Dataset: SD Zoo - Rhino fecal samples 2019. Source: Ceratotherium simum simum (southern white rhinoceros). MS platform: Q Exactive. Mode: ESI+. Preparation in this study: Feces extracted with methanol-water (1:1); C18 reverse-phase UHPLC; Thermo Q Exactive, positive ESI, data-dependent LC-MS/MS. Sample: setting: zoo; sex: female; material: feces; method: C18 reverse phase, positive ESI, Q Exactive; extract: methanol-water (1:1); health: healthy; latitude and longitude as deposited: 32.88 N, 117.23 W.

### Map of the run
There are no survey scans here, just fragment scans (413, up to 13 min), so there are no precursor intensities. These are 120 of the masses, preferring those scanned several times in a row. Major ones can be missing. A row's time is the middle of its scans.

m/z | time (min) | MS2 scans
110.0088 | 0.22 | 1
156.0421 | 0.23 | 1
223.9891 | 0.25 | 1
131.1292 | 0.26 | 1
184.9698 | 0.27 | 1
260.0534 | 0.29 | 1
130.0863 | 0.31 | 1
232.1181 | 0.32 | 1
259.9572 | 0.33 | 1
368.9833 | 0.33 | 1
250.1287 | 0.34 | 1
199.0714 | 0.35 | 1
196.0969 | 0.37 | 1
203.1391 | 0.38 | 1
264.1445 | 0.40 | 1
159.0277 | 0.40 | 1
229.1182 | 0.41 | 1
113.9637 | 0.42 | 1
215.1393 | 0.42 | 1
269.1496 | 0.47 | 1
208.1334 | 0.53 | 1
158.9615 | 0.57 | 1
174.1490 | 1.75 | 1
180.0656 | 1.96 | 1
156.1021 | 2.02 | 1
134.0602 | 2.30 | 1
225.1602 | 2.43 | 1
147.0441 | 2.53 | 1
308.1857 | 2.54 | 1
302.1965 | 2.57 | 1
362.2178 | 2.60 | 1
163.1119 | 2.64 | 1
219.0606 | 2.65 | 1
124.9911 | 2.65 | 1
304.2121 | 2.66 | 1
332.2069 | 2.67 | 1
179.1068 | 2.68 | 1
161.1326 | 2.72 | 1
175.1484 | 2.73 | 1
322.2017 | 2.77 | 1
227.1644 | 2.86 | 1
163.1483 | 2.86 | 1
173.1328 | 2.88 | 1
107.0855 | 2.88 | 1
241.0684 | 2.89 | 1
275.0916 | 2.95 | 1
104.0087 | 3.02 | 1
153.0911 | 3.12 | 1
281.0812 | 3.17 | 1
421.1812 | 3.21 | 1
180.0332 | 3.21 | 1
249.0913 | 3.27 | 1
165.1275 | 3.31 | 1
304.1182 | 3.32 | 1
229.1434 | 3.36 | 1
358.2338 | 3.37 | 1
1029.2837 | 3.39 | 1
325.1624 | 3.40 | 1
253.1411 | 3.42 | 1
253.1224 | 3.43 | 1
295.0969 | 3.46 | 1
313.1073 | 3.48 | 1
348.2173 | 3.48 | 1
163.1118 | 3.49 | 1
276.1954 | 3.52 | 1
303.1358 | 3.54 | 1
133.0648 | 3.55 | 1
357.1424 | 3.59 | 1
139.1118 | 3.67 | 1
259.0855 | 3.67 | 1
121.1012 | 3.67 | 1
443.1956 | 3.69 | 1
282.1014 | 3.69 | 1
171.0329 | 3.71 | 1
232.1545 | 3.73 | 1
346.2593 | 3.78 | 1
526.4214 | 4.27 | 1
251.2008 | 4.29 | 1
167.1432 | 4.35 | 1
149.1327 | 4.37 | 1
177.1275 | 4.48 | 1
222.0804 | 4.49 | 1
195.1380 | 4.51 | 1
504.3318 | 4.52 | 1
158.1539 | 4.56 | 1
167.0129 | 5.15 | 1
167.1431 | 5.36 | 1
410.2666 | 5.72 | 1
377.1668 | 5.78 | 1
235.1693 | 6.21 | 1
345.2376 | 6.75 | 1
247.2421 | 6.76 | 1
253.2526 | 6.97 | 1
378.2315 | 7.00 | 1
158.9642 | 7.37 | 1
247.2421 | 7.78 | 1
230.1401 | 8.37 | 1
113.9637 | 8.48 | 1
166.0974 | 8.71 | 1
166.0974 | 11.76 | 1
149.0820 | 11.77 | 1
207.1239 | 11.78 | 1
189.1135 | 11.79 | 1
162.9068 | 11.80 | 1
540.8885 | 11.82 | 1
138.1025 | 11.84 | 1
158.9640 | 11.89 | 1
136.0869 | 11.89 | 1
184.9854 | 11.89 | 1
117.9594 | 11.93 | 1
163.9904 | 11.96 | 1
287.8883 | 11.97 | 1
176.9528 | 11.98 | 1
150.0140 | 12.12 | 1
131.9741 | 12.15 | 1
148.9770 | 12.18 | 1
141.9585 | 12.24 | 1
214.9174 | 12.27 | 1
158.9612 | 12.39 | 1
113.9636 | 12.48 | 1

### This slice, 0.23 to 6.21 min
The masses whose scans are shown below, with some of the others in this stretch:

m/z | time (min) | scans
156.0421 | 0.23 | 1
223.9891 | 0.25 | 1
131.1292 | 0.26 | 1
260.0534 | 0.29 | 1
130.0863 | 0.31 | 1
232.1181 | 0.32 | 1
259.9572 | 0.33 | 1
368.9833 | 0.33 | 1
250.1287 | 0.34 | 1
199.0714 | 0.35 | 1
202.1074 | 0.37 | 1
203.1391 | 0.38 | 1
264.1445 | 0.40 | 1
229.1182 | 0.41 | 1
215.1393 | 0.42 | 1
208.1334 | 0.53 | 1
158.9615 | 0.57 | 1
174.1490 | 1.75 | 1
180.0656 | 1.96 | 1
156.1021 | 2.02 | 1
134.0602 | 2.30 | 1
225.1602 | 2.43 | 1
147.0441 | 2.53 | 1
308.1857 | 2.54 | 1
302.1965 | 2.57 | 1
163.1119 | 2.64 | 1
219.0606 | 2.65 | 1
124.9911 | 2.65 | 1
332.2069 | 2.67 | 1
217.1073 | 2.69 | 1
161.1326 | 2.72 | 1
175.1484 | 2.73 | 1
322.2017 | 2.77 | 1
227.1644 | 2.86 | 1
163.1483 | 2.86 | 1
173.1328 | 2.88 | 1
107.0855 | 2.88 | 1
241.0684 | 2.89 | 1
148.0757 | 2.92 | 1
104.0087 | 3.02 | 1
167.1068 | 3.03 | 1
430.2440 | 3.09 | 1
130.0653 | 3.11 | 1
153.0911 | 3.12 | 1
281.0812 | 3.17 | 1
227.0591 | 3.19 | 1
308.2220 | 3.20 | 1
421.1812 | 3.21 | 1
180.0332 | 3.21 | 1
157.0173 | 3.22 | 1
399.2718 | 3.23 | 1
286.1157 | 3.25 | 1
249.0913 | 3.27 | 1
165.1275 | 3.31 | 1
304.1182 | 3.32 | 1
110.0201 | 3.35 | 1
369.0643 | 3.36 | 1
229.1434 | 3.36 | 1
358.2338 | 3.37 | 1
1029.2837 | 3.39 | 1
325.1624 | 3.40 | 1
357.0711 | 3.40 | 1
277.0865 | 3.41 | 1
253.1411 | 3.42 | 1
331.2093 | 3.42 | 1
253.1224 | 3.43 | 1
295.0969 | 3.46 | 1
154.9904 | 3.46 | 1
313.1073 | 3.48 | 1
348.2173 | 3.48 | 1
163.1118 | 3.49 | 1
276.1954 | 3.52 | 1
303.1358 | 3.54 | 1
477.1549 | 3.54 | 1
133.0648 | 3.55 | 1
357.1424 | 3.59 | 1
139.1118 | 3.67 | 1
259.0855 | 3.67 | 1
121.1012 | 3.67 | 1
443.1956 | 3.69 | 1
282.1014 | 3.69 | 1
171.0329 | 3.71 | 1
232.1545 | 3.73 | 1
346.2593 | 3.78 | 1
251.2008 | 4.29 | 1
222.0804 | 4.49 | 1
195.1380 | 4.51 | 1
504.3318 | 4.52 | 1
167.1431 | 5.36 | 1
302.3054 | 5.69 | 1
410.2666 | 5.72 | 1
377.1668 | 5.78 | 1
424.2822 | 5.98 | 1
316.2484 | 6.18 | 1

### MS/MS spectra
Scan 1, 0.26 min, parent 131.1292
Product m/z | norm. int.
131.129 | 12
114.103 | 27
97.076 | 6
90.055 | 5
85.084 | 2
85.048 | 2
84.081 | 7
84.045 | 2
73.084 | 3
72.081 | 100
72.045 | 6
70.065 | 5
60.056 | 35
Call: [M+H]+, C5H14N4, N=C(N)NCCCCN, Agmatine [level 2].
Fragment ions: 72.081 C4H10N+ (piece *CCCCN) | 114.103 C5H12N3+ | 131.129 precursor

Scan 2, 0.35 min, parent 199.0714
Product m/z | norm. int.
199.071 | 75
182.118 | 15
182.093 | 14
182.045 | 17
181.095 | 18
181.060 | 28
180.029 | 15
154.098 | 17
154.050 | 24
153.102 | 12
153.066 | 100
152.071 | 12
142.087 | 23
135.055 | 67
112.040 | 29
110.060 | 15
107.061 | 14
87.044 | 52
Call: Likely formula C8H10N2O4 ([M+H]+, ion C8H11N2O4+). (p = 0.87).
Fragment ions: 87.044 C4H7O2+ | 107.061 C6H7N2+ | 110.060 C6H8NO+ | 112.040 C5H6NO2+ | 135.055 C7H7N2O+ | 153.066 C7H9N2O2+ | 154.050 C7H8NO3+ | 182.045 C8H8NO4+ | 199.071 precursor

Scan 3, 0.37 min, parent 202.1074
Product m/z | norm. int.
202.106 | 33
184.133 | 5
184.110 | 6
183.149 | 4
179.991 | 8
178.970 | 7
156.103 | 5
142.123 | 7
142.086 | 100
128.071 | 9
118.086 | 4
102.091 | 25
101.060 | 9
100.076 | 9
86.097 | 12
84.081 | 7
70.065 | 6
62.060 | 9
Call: Ion formula C9H16NO4+; adduct and structure open. (p = 1.00).
Fragment ions: 62.060 C2H8NO+ | 70.065 C4H8N+ | 84.081 C5H10N+ | 86.097 C5H12N+ | 100.076 C5H10NO+ | 101.060 C5H9O2+ | 102.091 C5H12NO+ | 118.086 C5H12NO2+ | 128.071 C6H10NO2+ | 142.086 C7H12NO2+ | 156.103 C8H14NO2+ | 202.106 precursor

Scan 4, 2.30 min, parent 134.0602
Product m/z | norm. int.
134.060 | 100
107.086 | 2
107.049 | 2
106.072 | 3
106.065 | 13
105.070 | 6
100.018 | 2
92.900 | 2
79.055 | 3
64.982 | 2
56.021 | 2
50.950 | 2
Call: Likely formula C8H7NO ([M+H]+, ion C8H8NO+). (p = 0.96).
Fragment ions: 79.055 C6H7+ | 106.065 C7H8N+ | 107.049 C7H7O+ | 134.060 precursor
Structure candidates for C8H7NO [M+H]+, most likely first: 2-Oxindole, O=C1Cc2ccccc2N1 (0.49) | other (0.51)

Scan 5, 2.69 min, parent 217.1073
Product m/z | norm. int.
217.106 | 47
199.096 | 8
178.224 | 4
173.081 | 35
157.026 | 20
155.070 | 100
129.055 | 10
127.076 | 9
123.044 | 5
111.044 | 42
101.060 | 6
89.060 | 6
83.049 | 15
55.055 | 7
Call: Likely formula C10H16O5 ([M+H]+, ion C10H17O5+). (p = 0.80).
Fragment ions: 55.055 C4H7+ | 83.049 C5H7O+ | 89.060 C4H9O2+ | 101.060 C5H9O2+ | 111.044 C6H7O2+ | 123.044 C7H7O2+ | 127.076 C7H11O2+ | 129.055 C6H9O3+ | 155.070 C8H11O3+ | 173.081 C8H13O4+ | 199.096 C10H15O4+ | 217.106 precursor

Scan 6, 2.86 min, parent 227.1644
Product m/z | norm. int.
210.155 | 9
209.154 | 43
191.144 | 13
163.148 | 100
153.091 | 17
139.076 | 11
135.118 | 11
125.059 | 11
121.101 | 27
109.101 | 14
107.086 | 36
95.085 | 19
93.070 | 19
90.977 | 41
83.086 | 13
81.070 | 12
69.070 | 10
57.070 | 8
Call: Likely formula C13H22O3 ([M+H]+, ion C13H23O3+). (p = 0.91).
Fragment ions: 57.070 C4H9+ | 69.070 C5H9+ | 81.070 C6H9+ | 83.086 C6H11+ | 93.070 C7H9+ | 95.085 C7H11+ | 107.086 C8H11+ | 109.101 C8H13+ | 121.101 C9H13+ | 125.059 C7H9O2+ | 135.118 C10H15+ | 139.076 C8H11O2+ | 153.091 C9H13O2+ | 163.148 C12H19+ | 191.144 C13H19O+ | 209.154 C13H21O2+

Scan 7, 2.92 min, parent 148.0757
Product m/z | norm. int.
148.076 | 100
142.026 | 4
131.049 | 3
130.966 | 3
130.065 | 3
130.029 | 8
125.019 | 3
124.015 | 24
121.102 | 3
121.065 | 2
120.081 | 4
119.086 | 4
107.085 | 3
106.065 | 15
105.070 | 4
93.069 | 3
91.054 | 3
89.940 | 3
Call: Ion formula C9H10NO+; adduct and structure open.

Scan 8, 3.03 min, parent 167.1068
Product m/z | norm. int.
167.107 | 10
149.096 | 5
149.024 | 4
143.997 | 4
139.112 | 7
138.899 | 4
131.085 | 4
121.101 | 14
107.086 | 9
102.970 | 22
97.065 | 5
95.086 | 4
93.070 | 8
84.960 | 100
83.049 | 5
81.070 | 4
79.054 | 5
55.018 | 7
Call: Ion formula C10H15O2+; adduct and structure open. Some main peaks are unassigned, so the spectrum may be mixed.

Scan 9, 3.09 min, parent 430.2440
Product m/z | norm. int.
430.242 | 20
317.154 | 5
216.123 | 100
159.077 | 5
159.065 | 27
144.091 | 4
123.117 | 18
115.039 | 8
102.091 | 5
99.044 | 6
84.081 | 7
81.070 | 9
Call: Ion formula C21H36NO8+; adduct and structure open. (p = 0.99). Class: Carboxylic acids and derivatives.
Fragment ions: 81.070 C6H9+ | 84.081 C5H10N+ | 99.044 C5H7O2+ | 102.091 C5H12NO+ | 115.039 C5H7O3+ | 123.117 C9H15+ | 159.065 C7H11O4+ | 216.123 C10H18NO4+ | 430.242 precursor

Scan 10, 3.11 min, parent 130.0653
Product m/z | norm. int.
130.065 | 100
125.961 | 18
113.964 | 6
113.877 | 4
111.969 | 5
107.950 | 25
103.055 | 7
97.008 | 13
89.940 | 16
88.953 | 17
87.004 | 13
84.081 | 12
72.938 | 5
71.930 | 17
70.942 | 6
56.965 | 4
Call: Best ion formula, uncertain: C9H8N+. Some main peaks are unassigned, so the spectrum may be mixed.

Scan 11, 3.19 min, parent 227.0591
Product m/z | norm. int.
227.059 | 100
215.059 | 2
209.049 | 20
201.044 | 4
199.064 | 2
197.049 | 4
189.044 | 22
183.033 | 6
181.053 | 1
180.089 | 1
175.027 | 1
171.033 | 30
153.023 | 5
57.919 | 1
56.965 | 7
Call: Likely metal adduct ion. (p = 0.97)

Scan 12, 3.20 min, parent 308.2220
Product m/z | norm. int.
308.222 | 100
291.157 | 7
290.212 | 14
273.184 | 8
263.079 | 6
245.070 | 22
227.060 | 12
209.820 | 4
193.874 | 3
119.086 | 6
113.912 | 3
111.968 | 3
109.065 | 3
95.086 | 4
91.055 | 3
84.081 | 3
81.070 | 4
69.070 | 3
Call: Ion formula C18H30NO3+; adduct and structure open. This scan alone may not settle the call.

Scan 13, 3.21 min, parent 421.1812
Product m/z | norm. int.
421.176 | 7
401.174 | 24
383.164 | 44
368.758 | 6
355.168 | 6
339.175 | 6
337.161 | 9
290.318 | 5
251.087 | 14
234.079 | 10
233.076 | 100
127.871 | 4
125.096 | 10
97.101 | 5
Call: Neutral losses: HF to 401.174. Low-mass fragments fit 125.096 C8H13O+. No formula scored well. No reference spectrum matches.

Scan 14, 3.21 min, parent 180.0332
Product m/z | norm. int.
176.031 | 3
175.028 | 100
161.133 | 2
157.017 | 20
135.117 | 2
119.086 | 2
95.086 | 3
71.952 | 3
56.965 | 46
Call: Likely calcium adduct ion: CaC7H10NO2+. (p = 0.60)

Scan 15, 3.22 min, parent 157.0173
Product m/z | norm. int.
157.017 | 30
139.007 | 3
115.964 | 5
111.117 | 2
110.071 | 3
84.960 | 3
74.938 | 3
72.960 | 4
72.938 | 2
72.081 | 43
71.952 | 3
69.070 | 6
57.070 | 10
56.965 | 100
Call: Likely inorganic or metal-containing ion. This scan alone may not settle the call. (p = 0.78)

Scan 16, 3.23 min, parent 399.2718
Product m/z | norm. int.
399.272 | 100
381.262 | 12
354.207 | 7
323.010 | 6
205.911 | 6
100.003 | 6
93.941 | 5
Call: Best ion formula, uncertain: C20H40NaO6+.

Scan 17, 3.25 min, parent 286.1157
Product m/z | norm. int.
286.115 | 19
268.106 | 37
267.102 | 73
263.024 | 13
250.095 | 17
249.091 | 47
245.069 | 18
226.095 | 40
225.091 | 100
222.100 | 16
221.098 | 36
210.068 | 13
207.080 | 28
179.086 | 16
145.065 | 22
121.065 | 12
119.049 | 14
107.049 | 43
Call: Likely formula C17H16O4 ([M+H]+, ion C17H17O4+). What was isolated is the M+1 isotope of that ion. (p = 0.78)

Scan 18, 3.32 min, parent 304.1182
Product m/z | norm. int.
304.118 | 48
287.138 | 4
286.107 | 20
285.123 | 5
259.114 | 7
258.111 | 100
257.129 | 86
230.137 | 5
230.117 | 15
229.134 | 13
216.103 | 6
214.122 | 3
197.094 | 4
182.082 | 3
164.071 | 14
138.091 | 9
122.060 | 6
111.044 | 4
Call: Neutral losses: H2O to 286.107, C2H2O3 to 230.117. Low-mass fragments fit 138.091 C8H12NO+, 122.060 C7H8NO+. No formula scored well. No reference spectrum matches.

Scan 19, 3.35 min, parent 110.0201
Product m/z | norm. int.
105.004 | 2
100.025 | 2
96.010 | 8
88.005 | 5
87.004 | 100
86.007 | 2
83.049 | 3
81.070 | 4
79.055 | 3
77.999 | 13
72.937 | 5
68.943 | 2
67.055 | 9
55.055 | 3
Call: Likely inorganic or metal-containing ion. This scan alone may not settle the call. (p = 0.90)

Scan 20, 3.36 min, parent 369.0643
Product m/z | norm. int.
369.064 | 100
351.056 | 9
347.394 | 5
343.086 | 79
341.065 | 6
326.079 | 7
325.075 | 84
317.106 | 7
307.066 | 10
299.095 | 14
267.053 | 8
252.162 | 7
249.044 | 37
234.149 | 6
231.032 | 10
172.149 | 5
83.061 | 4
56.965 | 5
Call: Likely metal adduct ion. (p = 0.73)

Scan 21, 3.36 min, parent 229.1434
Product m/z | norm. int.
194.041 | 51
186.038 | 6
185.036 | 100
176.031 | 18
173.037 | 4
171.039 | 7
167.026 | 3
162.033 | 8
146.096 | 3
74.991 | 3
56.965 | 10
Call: Best ion formula, uncertain: C12H21O4+. This ion alone may not settle the call. Some main peaks are unassigned, so the spectrum may be mixed.

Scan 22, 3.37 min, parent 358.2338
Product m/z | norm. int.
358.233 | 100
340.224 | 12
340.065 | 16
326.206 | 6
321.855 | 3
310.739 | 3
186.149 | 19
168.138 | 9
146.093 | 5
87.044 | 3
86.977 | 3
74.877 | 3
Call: Best ion formula, uncertain: C17H32N3O5+. This scan alone may not settle the call. (p = 0.79).
Fragment ions: 87.044 C4H7O2+ | 146.093 C5H12N3O2+ | 168.138 C10H18NO+ | 186.149 C10H20NO2+ | 340.224 C17H30N3O4+ | 358.233 precursor

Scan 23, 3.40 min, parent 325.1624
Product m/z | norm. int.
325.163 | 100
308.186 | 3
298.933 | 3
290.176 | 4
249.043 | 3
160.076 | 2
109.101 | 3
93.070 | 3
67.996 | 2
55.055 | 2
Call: Best ion formula, uncertain: C15H26NaO6+. This scan alone may not settle the call.

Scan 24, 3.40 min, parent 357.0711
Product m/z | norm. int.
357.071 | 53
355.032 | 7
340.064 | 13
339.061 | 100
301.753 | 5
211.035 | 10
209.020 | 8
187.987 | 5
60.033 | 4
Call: Neutral losses: H2O to 339.061. Ranked ion formulas (unconfirmed): C17H13N2O7+ 0.22. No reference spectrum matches.

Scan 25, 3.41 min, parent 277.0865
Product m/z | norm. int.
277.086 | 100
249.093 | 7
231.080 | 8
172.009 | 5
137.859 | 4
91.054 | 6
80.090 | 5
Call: Ion formula C18H13O3+; adduct and structure open. This scan alone may not settle the call.

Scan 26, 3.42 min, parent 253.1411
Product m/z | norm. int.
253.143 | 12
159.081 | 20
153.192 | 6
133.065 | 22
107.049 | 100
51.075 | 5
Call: Ranked ion formulas (unconfirmed): C12H22NaO4+ 0.11. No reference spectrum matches.

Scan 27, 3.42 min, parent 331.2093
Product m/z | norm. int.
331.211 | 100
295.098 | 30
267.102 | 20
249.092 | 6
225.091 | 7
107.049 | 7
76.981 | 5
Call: Ion formula C15H32NaO6+; adduct and structure open. This ion alone may not settle the call.

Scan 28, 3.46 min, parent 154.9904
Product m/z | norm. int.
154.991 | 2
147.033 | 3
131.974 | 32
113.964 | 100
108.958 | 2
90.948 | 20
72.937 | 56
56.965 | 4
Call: Likely inorganic or metal-containing ion. (p = 0.80)

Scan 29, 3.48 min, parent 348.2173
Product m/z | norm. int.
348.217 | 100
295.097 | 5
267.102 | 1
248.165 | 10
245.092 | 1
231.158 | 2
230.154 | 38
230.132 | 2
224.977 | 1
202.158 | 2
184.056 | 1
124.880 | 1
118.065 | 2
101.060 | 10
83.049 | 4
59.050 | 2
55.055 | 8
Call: Best ion formula, uncertain: C20H30NO4+. (p = 0.89).
Fragment ions: 55.055 C4H7+ | 59.050 C3H7O+ | 83.049 C5H7O+ | 101.060 C5H9O2+ | 118.065 C8H8N+ | 202.158 C14H20N+ | 230.154 C15H20NO+ | 248.165 C15H22NO2+ | 348.217 precursor
Structure candidates for C20H30NO4 [M]+, most likely first: O=C(O)CCCCCCCC=Cc1cccc[n+]1CCCCC(=O)O (in silico) (0.13) | O=C(O)CCCCCCCC=Cc1ccc[n+](CCCCC(=O)O)c1 (in silico) (0.04) | other (0.83)

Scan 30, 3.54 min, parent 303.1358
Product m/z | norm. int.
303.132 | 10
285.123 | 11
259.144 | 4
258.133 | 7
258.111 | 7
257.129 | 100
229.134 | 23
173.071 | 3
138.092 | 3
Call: Best ion formula, uncertain: C19H20NaO2+. This ion alone may not settle the call.

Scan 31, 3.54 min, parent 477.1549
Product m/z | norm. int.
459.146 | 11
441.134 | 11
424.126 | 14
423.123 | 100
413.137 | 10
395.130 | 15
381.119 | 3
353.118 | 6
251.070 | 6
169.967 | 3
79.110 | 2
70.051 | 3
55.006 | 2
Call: Likely formula C27H24O8 ([M+H]+, ion C27H25O8+). (p = 0.90).
Fragment ions: 251.070 C16H11O3+ | 353.118 C24H17O3+ | 423.123 C27H19O5+ | 441.134 C27H21O6+

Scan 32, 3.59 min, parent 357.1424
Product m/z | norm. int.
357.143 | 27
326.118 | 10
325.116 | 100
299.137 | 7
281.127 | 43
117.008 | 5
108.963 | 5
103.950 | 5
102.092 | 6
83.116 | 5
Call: Likely formula C17H22N2O5 ([M+Na]+, ion C17H22N2NaO5+). (p = 0.79). Class: Carboxylic acids and derivatives.
Fragment ions: 102.092 C5H12NO+ | 281.127 C15H18N2NaO2+ | 299.137 C15H20N2NaO3+ | 325.116 C16H18N2NaO4+ | 357.143 precursor

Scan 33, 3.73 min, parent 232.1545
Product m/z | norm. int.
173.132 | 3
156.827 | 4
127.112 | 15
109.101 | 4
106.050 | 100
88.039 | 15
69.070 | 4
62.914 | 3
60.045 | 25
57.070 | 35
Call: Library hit: Ser-C8:0; C11H21NO4; [M+H]+; CCCCCCCC(=O)NC(CO)C(=O)O.
Fragment ions: 57.070 C4H9+ (piece *CCCC) | 60.045 C2H6NO+ | 88.039 C3H6NO2+ | 106.050 C3H8NO3+ | 109.101 C8H13+ | 127.112 C8H15O+ (piece *C(=O)CCCCCCC)

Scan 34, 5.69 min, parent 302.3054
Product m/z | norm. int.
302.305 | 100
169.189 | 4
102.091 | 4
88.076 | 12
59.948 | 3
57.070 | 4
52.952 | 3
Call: Ion formula C18H40NO2+; adduct and structure open. (p = 1.00).
Fragment ions: 57.070 C4H9+ | 88.076 C4H10NO+ | 102.091 C5H12NO+ | 302.305 precursor

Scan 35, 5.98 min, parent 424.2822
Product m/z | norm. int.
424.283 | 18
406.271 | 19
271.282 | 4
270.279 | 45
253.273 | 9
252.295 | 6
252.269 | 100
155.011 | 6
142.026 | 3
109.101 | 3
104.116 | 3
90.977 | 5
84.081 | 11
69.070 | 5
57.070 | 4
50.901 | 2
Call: Likely formula C20H42NO6P ([M+H]+, ion C20H43NO6P+). (p = 0.89). Class: Glycerophospholipids.
Fragment ions: 69.070 C5H9+ | 84.081 C5H10N+ | 155.011 C3H8O5P+ | 252.269 C17H34N+ | 270.279 C17H36NO+ | 406.271 C20H41NO5P+ | 424.283 precursor

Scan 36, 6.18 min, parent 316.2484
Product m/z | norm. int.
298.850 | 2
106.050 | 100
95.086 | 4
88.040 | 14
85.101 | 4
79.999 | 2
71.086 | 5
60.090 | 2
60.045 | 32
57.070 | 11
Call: C17H33NO4, [M+H]+, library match (level 2). SMILES C(=O)(CCCCCCCCCCCCC)NC(CO)C(=O)O Chain, branch and double-bond positions are not determined.
Fragment ions: 57.070 C4H9+ | 60.045 C2H6NO+ | 71.086 C5H11+ | 85.101 C6H13+ | 88.040 C3H6NO2+ | 95.086 C7H11+ | 106.050 C3H8NO3+

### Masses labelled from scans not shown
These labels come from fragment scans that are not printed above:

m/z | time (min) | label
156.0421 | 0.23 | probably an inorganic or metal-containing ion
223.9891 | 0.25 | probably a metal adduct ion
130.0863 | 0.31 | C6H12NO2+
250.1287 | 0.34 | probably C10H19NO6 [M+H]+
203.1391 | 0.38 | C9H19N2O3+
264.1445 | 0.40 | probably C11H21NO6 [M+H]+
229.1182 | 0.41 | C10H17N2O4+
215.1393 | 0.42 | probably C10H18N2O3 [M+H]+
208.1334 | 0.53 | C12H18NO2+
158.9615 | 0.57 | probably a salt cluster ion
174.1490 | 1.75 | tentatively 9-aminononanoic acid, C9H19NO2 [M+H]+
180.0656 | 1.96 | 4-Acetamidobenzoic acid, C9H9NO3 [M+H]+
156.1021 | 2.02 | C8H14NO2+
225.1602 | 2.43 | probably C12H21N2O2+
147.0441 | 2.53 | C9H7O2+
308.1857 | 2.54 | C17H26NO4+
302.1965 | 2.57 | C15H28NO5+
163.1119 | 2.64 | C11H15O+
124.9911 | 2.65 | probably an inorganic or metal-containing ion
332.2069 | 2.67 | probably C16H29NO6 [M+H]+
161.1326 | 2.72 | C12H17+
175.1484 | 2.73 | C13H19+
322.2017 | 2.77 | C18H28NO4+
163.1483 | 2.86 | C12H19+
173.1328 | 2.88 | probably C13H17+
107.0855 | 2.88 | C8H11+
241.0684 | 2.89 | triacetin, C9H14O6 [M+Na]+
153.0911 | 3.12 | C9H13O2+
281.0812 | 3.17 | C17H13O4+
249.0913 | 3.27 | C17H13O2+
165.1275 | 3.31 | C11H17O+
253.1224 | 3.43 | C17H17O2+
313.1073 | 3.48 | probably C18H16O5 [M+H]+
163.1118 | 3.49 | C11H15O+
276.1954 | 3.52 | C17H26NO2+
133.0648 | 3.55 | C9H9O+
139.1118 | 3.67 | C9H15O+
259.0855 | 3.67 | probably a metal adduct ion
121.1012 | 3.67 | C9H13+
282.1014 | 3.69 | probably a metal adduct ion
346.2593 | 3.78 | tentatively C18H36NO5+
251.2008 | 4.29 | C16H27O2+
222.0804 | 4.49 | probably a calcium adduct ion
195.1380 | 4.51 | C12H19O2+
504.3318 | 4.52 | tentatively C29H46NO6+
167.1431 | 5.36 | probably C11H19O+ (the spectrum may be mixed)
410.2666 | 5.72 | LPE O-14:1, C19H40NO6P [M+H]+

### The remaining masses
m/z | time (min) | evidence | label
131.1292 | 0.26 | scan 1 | putatively Agmatine, C5H14N4 [M+H]+
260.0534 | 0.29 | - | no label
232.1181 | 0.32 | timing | probably [M+H-H2O]+ of the molecule that gives 250.1287 (C10H19NO6)
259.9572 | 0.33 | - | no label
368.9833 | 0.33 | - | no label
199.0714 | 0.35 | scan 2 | probably C8H10N2O4 [M+H]+
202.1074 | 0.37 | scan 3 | C9H16NO4+
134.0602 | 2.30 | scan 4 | probably C8H7NO [M+H]+
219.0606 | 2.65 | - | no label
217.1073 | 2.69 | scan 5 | probably C10H16O5 [M+H]+
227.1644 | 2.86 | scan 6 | probably C13H22O3 [M+H]+
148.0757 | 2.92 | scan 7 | probably C9H10NO+
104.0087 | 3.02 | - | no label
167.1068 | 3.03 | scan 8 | probably C10H15O2+ (the spectrum may be mixed)
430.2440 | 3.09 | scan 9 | C21H36NO8+
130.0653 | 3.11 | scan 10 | tentatively C9H8N+ (the spectrum may be mixed)
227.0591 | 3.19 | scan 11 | probably a metal adduct ion
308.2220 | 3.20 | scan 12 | probably C18H30NO3+
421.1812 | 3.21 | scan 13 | no label
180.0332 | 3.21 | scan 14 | probably a calcium adduct ion
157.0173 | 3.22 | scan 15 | probably an inorganic or metal-containing ion
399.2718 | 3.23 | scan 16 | tentatively C20H40NaO6+
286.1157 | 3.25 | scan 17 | perhaps an isotope peak of C17H17O4+
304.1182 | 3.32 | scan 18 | no label
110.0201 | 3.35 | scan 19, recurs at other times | probably an inorganic or metal-containing ion (perhaps background, or a peak's tail)
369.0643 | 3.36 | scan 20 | probably a metal adduct ion
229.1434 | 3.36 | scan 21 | tentatively C12H21O4+ (the spectrum may be mixed)
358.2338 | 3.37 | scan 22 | tentatively C17H32N3O5+
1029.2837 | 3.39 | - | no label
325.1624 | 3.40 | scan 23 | tentatively C15H26NaO6+
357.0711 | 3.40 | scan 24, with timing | probably [M+2Na-H]+ of the molecule that gives 313.1073 (C18H16O5)
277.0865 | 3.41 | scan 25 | probably C18H13O3+
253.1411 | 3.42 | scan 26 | no label
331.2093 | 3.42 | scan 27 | probably C15H32NaO6+
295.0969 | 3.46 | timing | probably [M+H-H2O]+ of the molecule that gives 313.1073 (C18H16O5)
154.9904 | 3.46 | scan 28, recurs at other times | probably an inorganic or metal-containing ion (perhaps background, or a peak's tail)
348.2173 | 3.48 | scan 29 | tentatively C20H30NO4+
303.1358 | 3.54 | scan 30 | tentatively C19H20NaO2+
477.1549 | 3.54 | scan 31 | probably C27H24O8 [M+H]+
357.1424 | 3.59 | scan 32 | probably C17H22N2O5 [M+Na]+
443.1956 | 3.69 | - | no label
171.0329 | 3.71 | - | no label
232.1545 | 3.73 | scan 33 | putatively Ser-C8:0, C11H21NO4 [M+H]+
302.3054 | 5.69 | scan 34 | C18H40NO2+
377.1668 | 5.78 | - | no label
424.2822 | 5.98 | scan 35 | probably C20H42NO6P [M+H]+
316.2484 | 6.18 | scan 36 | putatively CCCCCCCCCCCCCC(=O)NC(CO)C(=O)O or an isomer, C17H33NO4 [M+H]+

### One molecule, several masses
- At 0.34 min, 2 masses probably come from one molecule, C10H19NO6: 250.1287 [M+H]+ and 232.1181 [M+H-H2O]+.
- At 3.48 min, 3 masses probably come from one molecule, C18H16O5: 313.1073 [M+H]+, 295.0969 [M+H-H2O]+ and 357.0711 [M+2Na-H]+.